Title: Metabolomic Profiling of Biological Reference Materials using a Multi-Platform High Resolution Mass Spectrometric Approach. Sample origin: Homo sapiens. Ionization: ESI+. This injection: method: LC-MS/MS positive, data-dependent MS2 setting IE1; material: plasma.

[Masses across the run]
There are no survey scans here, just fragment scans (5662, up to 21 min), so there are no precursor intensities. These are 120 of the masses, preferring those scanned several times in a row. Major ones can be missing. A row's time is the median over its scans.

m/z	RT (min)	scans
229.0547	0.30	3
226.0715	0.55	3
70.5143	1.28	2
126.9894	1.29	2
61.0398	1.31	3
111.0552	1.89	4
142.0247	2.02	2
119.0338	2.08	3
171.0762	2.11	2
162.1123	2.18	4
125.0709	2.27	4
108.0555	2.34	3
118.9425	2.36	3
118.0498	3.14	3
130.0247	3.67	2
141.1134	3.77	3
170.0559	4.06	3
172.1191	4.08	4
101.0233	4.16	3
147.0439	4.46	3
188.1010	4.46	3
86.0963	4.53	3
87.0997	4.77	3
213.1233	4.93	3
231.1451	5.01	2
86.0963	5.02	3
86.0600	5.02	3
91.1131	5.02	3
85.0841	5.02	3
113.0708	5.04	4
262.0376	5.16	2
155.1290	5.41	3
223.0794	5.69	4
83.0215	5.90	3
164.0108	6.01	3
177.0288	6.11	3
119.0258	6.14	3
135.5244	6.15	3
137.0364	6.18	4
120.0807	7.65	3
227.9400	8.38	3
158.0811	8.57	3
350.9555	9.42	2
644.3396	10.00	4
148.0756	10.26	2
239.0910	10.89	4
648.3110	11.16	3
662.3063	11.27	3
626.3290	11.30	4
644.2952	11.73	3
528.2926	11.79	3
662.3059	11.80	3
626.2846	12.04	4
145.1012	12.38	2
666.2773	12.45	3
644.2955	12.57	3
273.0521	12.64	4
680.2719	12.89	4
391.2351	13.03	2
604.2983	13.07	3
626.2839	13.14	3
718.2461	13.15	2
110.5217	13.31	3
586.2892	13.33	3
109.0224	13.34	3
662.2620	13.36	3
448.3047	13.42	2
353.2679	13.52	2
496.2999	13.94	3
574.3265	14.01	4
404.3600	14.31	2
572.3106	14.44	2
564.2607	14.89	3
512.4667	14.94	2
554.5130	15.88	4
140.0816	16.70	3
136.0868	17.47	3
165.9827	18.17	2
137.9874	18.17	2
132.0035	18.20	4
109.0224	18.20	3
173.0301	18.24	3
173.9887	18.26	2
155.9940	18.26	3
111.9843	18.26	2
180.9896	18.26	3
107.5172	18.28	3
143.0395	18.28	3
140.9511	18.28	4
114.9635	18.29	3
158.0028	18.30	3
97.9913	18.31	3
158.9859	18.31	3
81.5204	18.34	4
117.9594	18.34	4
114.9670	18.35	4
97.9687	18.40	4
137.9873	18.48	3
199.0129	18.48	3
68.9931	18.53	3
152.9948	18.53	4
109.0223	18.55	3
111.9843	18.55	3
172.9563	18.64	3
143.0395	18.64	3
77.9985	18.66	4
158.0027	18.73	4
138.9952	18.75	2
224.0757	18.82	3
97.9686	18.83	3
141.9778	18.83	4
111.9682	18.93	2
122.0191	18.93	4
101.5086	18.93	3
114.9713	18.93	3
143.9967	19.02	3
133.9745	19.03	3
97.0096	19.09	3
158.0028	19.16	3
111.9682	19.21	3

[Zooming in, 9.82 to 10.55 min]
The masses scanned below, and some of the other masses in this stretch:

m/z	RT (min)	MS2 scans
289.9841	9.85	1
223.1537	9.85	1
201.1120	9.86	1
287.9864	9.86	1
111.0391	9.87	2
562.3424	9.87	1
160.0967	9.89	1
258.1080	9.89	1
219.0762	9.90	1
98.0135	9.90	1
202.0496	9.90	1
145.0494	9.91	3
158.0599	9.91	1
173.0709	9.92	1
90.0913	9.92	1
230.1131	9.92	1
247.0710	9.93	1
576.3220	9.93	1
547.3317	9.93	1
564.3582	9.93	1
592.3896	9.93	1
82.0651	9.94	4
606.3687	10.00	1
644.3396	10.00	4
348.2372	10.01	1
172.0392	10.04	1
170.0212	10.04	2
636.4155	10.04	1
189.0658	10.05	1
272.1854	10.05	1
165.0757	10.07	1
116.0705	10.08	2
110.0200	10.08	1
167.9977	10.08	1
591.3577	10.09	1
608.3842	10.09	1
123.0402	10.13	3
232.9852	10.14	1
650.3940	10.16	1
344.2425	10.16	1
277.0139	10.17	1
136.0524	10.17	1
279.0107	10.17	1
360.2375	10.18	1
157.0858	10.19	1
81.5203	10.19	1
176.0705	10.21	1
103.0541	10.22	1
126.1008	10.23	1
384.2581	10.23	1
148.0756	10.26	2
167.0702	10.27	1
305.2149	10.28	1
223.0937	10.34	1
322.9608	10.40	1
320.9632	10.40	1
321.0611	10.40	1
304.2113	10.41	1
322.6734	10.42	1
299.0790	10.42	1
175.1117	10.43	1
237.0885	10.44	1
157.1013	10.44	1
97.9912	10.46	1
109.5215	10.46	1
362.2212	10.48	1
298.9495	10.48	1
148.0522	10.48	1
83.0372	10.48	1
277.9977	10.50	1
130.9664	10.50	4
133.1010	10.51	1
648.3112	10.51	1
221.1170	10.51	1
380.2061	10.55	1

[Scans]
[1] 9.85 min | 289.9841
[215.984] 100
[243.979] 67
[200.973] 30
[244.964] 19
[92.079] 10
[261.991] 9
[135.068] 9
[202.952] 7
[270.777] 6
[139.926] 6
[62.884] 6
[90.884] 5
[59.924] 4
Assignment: Reads as inorganic or metal-containing ion.

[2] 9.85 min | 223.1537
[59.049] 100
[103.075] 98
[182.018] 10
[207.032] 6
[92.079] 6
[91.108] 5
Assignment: Peaks explained: 103.075 C5H11O2+, 59.049 C3H7O+. Likely Tetraglyme, COCCOCCOCCOCCOC (C10H22O5, [M+H]+). Class: Organooxygen compounds.
Possible structures for C10H22O5 [M+H]+ (probability): 0.84 Tetraglyme, COCCOCCOCCOCCOC | 0.16 not listed

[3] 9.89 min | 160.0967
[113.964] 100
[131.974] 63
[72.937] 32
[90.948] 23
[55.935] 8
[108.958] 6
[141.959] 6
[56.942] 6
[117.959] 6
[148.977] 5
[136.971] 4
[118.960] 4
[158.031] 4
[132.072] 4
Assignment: Tentative composition C7H14NO3+. A better scan would help confirm this. Some main peaks are unassigned, so the spectrum may be mixed.

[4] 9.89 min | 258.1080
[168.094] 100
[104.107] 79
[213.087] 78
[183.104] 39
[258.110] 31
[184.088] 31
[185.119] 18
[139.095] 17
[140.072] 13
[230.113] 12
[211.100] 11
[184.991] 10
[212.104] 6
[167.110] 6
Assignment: Neutral losses: CO to 230.113, CH3NO to 213.087. Tentative composition C10H16N3O5+. May be an in-source fragment.

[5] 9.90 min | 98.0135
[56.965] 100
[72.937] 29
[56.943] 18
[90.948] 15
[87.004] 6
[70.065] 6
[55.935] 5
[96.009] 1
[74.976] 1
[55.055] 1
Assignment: Reads as inorganic or metal-containing ion.

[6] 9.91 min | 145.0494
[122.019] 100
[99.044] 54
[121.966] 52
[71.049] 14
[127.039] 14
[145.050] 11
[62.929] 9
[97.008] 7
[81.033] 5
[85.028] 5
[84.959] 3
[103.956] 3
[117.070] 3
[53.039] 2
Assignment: Neutral losses: H2O to 127.039, CH2O2 to 99.044, C2H2O3 to 71.049. Assigned ions: 99.044 C5H7O2+, 71.049 C4H7O+. Composition C6H9O4+; not identified further. Some main peaks are unassigned, so the spectrum may be mixed.

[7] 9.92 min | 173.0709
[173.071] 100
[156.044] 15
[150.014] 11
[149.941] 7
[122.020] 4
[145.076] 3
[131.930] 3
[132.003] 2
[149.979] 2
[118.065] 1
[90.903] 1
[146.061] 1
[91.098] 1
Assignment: Neutral losses: NH3 to 156.044, CO to 145.076. Peaks explained: 156.044 C10H6NO+, 145.076 C9H9N2+, 118.065 C8H8N+. Tentative composition C10H9N2O+.

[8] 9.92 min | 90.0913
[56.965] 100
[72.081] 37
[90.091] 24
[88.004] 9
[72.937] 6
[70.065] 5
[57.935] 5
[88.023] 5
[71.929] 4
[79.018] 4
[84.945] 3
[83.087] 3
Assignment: Neutral losses: H2O to 72.081. Tentative composition C4H12NO+. This ion alone may not settle the call. Some main peaks are unassigned, so the spectrum may be mixed.

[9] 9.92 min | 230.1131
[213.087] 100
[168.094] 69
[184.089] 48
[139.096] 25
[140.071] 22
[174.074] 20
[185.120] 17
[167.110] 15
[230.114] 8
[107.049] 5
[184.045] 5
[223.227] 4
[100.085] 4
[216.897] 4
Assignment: Neutral losses: NH3 to 213.087. Small ions: 140.071 C7H10NO2+, 107.049 C7H7O+. No confident formula. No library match.

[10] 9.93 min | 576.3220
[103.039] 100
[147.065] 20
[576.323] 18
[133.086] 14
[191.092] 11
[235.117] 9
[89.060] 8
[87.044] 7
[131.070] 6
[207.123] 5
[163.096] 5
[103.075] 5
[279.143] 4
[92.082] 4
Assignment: C24H50NO14+; most likely C24H46O14 as [M+NH4]+. No structure assigned. Class: Carboxylic acids and derivatives.
Possible structures for C24H46O14 [M+NH4]+ (probability): 0.27 COC(=O)CCOCCOCCOCCOCCOCCOCCOCCOCCOCCOCC(=O)O | 0.14 O=CCOCCOCCOCCOCCOCCOCCOCCOCCOCCOCCOCC(=O)O | 0.14 CC(=O)OCCOCCOCCOCCOCCOCCOCCOCCOCCOCCOCC(=O)O | 0.04 COC(=O)COCCOCCOCCOCCOCCOCCOCCOCCOCCOCC(=O)OC | 0.41 not listed

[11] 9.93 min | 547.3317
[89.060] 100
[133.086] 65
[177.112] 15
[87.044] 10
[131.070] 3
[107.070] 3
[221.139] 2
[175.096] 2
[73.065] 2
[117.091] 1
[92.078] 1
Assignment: Fragments: 133.086 C6H13O3+, 89.060 C4H9O2+. Likely dodecaethylene glycol, OCCOCCOCCOCCOCCOCCOCCOCCOCCOCCOCCOCCO (C24H50O13, [M+H]+). Class: Organooxygen compounds.
Possible structures for C24H50O13 [M+H]+ (probability): 0.84 dodecaethylene glycol, OCCOCCOCCOCCOCCOCCOCCOCCOCCOCCOCCOCCO | 0.16 not listed

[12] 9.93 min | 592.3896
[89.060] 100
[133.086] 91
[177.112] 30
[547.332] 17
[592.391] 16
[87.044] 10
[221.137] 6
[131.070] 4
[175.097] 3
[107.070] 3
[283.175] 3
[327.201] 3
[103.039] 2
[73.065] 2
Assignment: Neutral losses: C2H7N to 547.332. Peaks explained: 133.086 C6H13O3+, 89.060 C4H9O2+. C26H58NO13+; most likely C26H54O13 as [M+NH4]+. No structure assigned. Class: Organooxygen compounds.
Possible structures for C26H54O13 [M+NH4]+ (probability): 0.43 CCOCCOCCOCCOCCOCCOCCOCCOCCOCCOCCOCCOCCO | 0.05 OCCOCCOCCOCCOCCOCCCCOCCOCCOCCOCCOCCOCCO | 0.52 not listed

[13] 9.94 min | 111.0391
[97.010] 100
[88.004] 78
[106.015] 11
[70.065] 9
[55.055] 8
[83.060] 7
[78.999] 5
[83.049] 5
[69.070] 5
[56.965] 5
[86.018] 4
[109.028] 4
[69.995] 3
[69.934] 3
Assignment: No confident formula. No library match.

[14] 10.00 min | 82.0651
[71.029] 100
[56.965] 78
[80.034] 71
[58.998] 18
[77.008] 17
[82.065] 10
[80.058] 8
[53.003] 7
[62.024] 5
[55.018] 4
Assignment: Composition C5H8N+; not identified further. This ion alone may not settle the call. Some main peaks are unassigned, so the spectrum may be mixed.

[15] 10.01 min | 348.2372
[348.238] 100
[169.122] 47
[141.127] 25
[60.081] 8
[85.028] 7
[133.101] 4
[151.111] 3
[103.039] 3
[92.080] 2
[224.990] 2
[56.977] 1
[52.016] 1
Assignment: Assigned product ions: 169.122 C10H17O2+, 141.127 C9H17O+, 60.081 C3H10N+. Tentatively the lipid CAR 10:0;O2 (C17H33NO6, [M+H]+).

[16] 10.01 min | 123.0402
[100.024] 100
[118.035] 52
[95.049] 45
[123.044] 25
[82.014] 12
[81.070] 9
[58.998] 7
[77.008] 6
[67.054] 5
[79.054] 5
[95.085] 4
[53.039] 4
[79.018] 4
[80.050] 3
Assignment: Reads as magnesium adduct ion (MgC4H7N2O+).

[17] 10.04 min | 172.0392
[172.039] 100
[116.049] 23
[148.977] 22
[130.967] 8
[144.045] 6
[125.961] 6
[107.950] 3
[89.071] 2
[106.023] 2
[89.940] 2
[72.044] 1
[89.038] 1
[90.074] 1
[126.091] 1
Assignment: Neutral losses: CO to 144.045. Composition C10H6NO2+; not identified further. This ion alone may not settle the call.

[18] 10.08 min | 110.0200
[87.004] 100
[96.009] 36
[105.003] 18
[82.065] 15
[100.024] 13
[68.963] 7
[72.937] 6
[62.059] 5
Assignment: Reads as inorganic or metal-containing ion.

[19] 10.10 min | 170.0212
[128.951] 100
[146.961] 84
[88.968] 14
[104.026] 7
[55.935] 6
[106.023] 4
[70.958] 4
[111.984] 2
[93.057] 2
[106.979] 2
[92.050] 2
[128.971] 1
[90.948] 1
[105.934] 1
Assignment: Reads as inorganic or metal-containing ion.

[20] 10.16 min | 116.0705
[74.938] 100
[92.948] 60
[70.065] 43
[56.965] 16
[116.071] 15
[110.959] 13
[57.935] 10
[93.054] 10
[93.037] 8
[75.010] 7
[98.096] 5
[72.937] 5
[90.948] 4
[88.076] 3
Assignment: Neutral losses: CH2O2 to 70.065. Composition C5H10NO2+; not identified further. Some main peaks are unassigned, so the spectrum may be mixed.

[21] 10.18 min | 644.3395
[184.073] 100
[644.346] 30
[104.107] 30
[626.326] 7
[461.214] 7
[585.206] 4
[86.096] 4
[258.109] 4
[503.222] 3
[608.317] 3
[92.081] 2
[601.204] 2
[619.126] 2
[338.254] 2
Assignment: Small ions: 104.107 C5H14NO+. Formula candidates: C30H50N3O12+, score 0.09. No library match.

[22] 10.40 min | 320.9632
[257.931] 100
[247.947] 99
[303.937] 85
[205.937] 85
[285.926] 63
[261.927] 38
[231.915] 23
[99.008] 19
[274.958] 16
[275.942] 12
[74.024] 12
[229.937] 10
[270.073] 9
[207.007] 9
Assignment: Fragments: 303.937 C10H8BrClNO3+, 257.931 C9H6BrClNO+, 247.947 C8H8BrClNO+. C10H11BrClN2O3+; most likely C10H10BrClN2O3 as [M+H]+. No structure assigned.

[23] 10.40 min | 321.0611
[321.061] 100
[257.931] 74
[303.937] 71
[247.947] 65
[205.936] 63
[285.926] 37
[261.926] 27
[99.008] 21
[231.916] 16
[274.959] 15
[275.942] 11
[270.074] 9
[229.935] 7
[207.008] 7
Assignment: Reads as inorganic or metal-containing ion.

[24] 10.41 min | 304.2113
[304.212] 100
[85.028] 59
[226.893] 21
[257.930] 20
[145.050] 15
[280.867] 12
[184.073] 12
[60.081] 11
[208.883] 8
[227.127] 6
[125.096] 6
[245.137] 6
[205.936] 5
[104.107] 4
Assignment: Fragment formulas: 145.050 C6H9O4+, 85.028 C4H5O2+, 60.081 C3H10N+. acylcarnitine; CAR 8:0;O; C15H29NO5; [M+H]+. Only the carbons, unsaturation and extra oxygens of the chain are known.

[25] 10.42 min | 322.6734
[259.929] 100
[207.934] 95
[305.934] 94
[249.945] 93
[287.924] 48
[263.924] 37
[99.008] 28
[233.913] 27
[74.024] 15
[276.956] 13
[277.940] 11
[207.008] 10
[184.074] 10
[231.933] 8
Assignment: Reads as inorganic or metal-containing ion.

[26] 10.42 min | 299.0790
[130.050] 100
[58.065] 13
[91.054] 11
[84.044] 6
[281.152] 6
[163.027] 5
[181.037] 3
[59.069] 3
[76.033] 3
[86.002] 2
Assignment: Small ions: 130.050 C5H8NO3+, 91.054 C7H7+, 84.044 C4H6NO+, 58.065 C3H8N+. Formula candidates: C13H16ClN2O4+, score 0.39. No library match.

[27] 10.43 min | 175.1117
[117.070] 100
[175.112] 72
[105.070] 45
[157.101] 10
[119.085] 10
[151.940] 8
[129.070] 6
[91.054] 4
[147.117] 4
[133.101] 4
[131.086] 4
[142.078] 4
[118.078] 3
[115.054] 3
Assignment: Peaks explained: 157.101 C12H13+, 119.085 C9H11+, 117.070 C9H9+, 105.070 C8H9+. Composition C12H15O+; not identified further.

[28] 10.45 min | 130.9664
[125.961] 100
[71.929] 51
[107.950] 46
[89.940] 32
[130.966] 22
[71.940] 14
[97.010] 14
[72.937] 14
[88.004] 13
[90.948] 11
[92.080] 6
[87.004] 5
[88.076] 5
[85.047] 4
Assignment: Reads as inorganic or metal-containing ion.

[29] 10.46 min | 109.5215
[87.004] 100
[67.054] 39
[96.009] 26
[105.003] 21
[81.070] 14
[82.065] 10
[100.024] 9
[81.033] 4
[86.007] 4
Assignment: No confident formula. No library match.

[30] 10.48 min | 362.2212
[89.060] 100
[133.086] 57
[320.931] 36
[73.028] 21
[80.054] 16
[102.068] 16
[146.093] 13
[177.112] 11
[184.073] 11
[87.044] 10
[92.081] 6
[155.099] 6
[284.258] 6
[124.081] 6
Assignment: Small ions: 133.086 C6H13O3+, 89.060 C4H9O2+, 87.044 C4H7O2+, 73.028 C3H5O2+. No confident formula. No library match.

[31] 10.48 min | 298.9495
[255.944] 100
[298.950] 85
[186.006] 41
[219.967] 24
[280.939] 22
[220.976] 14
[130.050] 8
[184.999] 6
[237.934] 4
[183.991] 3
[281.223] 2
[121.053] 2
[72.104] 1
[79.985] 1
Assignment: Reads as inorganic or metal-containing ion.

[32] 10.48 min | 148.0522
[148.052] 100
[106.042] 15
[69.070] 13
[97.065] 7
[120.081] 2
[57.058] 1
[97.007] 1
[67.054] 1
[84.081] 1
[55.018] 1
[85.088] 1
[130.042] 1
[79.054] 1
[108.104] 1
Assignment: Neutral losses: C2H2O to 106.042. Tentative composition C6H11ClNO+.

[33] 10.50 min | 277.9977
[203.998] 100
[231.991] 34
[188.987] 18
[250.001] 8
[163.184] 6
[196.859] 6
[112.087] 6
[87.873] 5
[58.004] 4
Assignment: Assigned product ions: 203.998 C8H8Cl2NO+, 188.987 C8H7Cl2O+. C10H10Cl2NO4+; most likely C10H9Cl2NO4 as [M+H]+. No structure assigned.
Possible structures for C10H9Cl2NO4 [M+H]+ (probability): 0.21 O=CNC(Cc1cc(Cl)c(O)c(Cl)c1)C(=O)O (in silico) | 0.79 not listed

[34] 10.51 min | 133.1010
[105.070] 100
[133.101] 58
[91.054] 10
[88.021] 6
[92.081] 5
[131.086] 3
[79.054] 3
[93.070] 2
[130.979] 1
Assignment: Assigned product ions: 105.070 C8H9+, 91.054 C7H7+. Composition C10H13+; not identified further.

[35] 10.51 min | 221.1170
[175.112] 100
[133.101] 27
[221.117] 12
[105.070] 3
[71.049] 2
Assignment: Neutral losses: CH2O2 to 175.112. Assigned product ions: 175.112 C12H15O+, 133.101 C10H13+. C13H17O3+; most likely C13H16O3 as [M+H]+. No structure assigned.
Possible structures for C13H16O3 [M+H]+ (probability): 0.47 1-Oxo-ibuprofen, CC(C)C(=O)c1ccc(C(C)C(=O)O)cc1 | 0.04 2-[3-(2-methylpropanoyl)phenyl]propanoic acid, CC(C)C(=O)c1cccc(C(C)C(=O)O)c1 | 0.49 not listed

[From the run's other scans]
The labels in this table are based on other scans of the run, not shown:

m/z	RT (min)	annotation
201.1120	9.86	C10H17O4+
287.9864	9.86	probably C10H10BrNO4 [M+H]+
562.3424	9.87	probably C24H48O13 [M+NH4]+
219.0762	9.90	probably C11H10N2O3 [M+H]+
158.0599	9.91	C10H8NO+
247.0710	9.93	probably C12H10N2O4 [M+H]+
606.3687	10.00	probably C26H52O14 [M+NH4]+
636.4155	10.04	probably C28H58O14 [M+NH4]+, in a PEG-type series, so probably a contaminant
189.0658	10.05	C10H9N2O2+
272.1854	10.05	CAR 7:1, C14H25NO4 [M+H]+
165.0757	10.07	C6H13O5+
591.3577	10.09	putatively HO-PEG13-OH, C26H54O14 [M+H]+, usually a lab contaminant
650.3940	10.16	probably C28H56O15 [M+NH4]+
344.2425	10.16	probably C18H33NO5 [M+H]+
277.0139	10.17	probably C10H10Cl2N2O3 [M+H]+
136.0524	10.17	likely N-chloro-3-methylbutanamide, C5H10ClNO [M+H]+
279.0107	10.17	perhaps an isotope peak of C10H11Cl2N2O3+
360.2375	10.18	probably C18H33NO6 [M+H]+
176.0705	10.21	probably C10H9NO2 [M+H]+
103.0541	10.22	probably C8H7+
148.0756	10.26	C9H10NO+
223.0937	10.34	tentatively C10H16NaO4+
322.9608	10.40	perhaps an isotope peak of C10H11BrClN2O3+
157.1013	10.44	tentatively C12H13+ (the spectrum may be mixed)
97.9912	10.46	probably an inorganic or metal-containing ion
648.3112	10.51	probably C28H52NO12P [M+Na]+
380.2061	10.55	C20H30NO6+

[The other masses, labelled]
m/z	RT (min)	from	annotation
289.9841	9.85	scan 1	probably an inorganic or metal-containing ion
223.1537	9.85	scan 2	likely Tetraglyme, C10H22O5 [M+H]+, usually a lab contaminant
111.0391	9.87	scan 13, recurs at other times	not assigned (perhaps background, or a peak's tail)
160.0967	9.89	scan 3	tentatively C7H14NO3+ (the spectrum may be mixed)
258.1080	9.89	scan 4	tentatively C10H16N3O5+
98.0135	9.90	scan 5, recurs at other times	probably an inorganic or metal-containing ion (perhaps background, or a peak's tail)
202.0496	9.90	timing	probably [M+H-NH3]+ of the molecule that gives 219.0762 (C11H10N2O3)
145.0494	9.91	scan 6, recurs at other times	probably C6H9O4+ (the spectrum may be mixed) (perhaps background, or a peak's tail)
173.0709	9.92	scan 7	tentatively C10H9N2O+
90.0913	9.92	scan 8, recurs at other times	tentatively C4H12NO+ (the spectrum may be mixed) (perhaps background, or a peak's tail)
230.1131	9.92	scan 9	not assigned
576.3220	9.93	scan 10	probably C24H46O14 [M+NH4]+
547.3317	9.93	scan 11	likely dodecaethylene glycol, C24H50O13 [M+H]+, usually a lab contaminant
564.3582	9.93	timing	probably [M+NH4]+ of the molecule that gives 547.3317 (likely dodecaethylene glycol), usually a lab contaminant
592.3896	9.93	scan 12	probably C26H54O13 [M+NH4]+, in a PEG-type series, so probably a contaminant
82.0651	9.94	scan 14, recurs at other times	probably C5H8N+ (the spectrum may be mixed) (perhaps background, or a peak's tail)
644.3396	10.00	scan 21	not assigned
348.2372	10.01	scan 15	tentatively CAR 10:0;O2, C17H33NO6 [M+H]+
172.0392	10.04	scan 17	probably C10H6NO2+
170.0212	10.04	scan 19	probably an inorganic or metal-containing ion
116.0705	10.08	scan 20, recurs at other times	probably C5H10NO2+ (the spectrum may be mixed) (perhaps background, or a peak's tail)
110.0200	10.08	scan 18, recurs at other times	probably an inorganic or metal-containing ion (perhaps background, or a peak's tail)
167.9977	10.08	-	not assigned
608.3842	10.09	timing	probably [M+NH4]+ of the molecule that gives 591.3577 (putatively HO-PEG13-OH), usually a lab contaminant
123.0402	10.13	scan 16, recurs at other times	probably a magnesium adduct ion (perhaps background, or a peak's tail)
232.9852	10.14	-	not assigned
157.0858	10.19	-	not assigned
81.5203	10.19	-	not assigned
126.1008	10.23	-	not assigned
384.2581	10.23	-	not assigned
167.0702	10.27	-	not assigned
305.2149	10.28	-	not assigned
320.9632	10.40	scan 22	probably C10H10BrClN2O3 [M+H]+
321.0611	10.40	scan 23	probably an inorganic or metal-containing ion
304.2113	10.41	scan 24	CAR 8:0;O, C15H29NO5 [M+H]+
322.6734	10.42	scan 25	probably an inorganic or metal-containing ion
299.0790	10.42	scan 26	not assigned
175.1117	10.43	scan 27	C12H15O+
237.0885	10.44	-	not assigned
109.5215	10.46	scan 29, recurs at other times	not assigned (perhaps background, or a peak's tail)
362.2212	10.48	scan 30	not assigned
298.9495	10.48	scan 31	probably an inorganic or metal-containing ion
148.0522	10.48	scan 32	tentatively C6H11ClNO+
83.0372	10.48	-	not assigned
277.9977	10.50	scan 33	probably C10H9Cl2NO4 [M+H]+
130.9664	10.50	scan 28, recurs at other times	probably an inorganic or metal-containing ion (perhaps background, or a peak's tail)
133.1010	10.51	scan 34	C10H13+
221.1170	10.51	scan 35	probably C13H16O3 [M+H]+

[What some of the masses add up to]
- At 9.90 min, 2 masses probably come from one molecule, C11H10N2O3: 219.0762 [M+H]+ and 202.0496 [M+H-NH3]+.
- At 9.93 min, 2 masses probably come from one molecule, likely dodecaethylene glycol (C24H50O13), usually a lab contaminant: 547.3317 [M+H]+ and 564.3582 [M+NH4]+.
- At 10.09 min, 2 masses probably come from one molecule, putatively HO-PEG13-OH (C26H54O14), usually a lab contaminant: 591.3577 [M+H]+ and 608.3842 [M+NH4]+.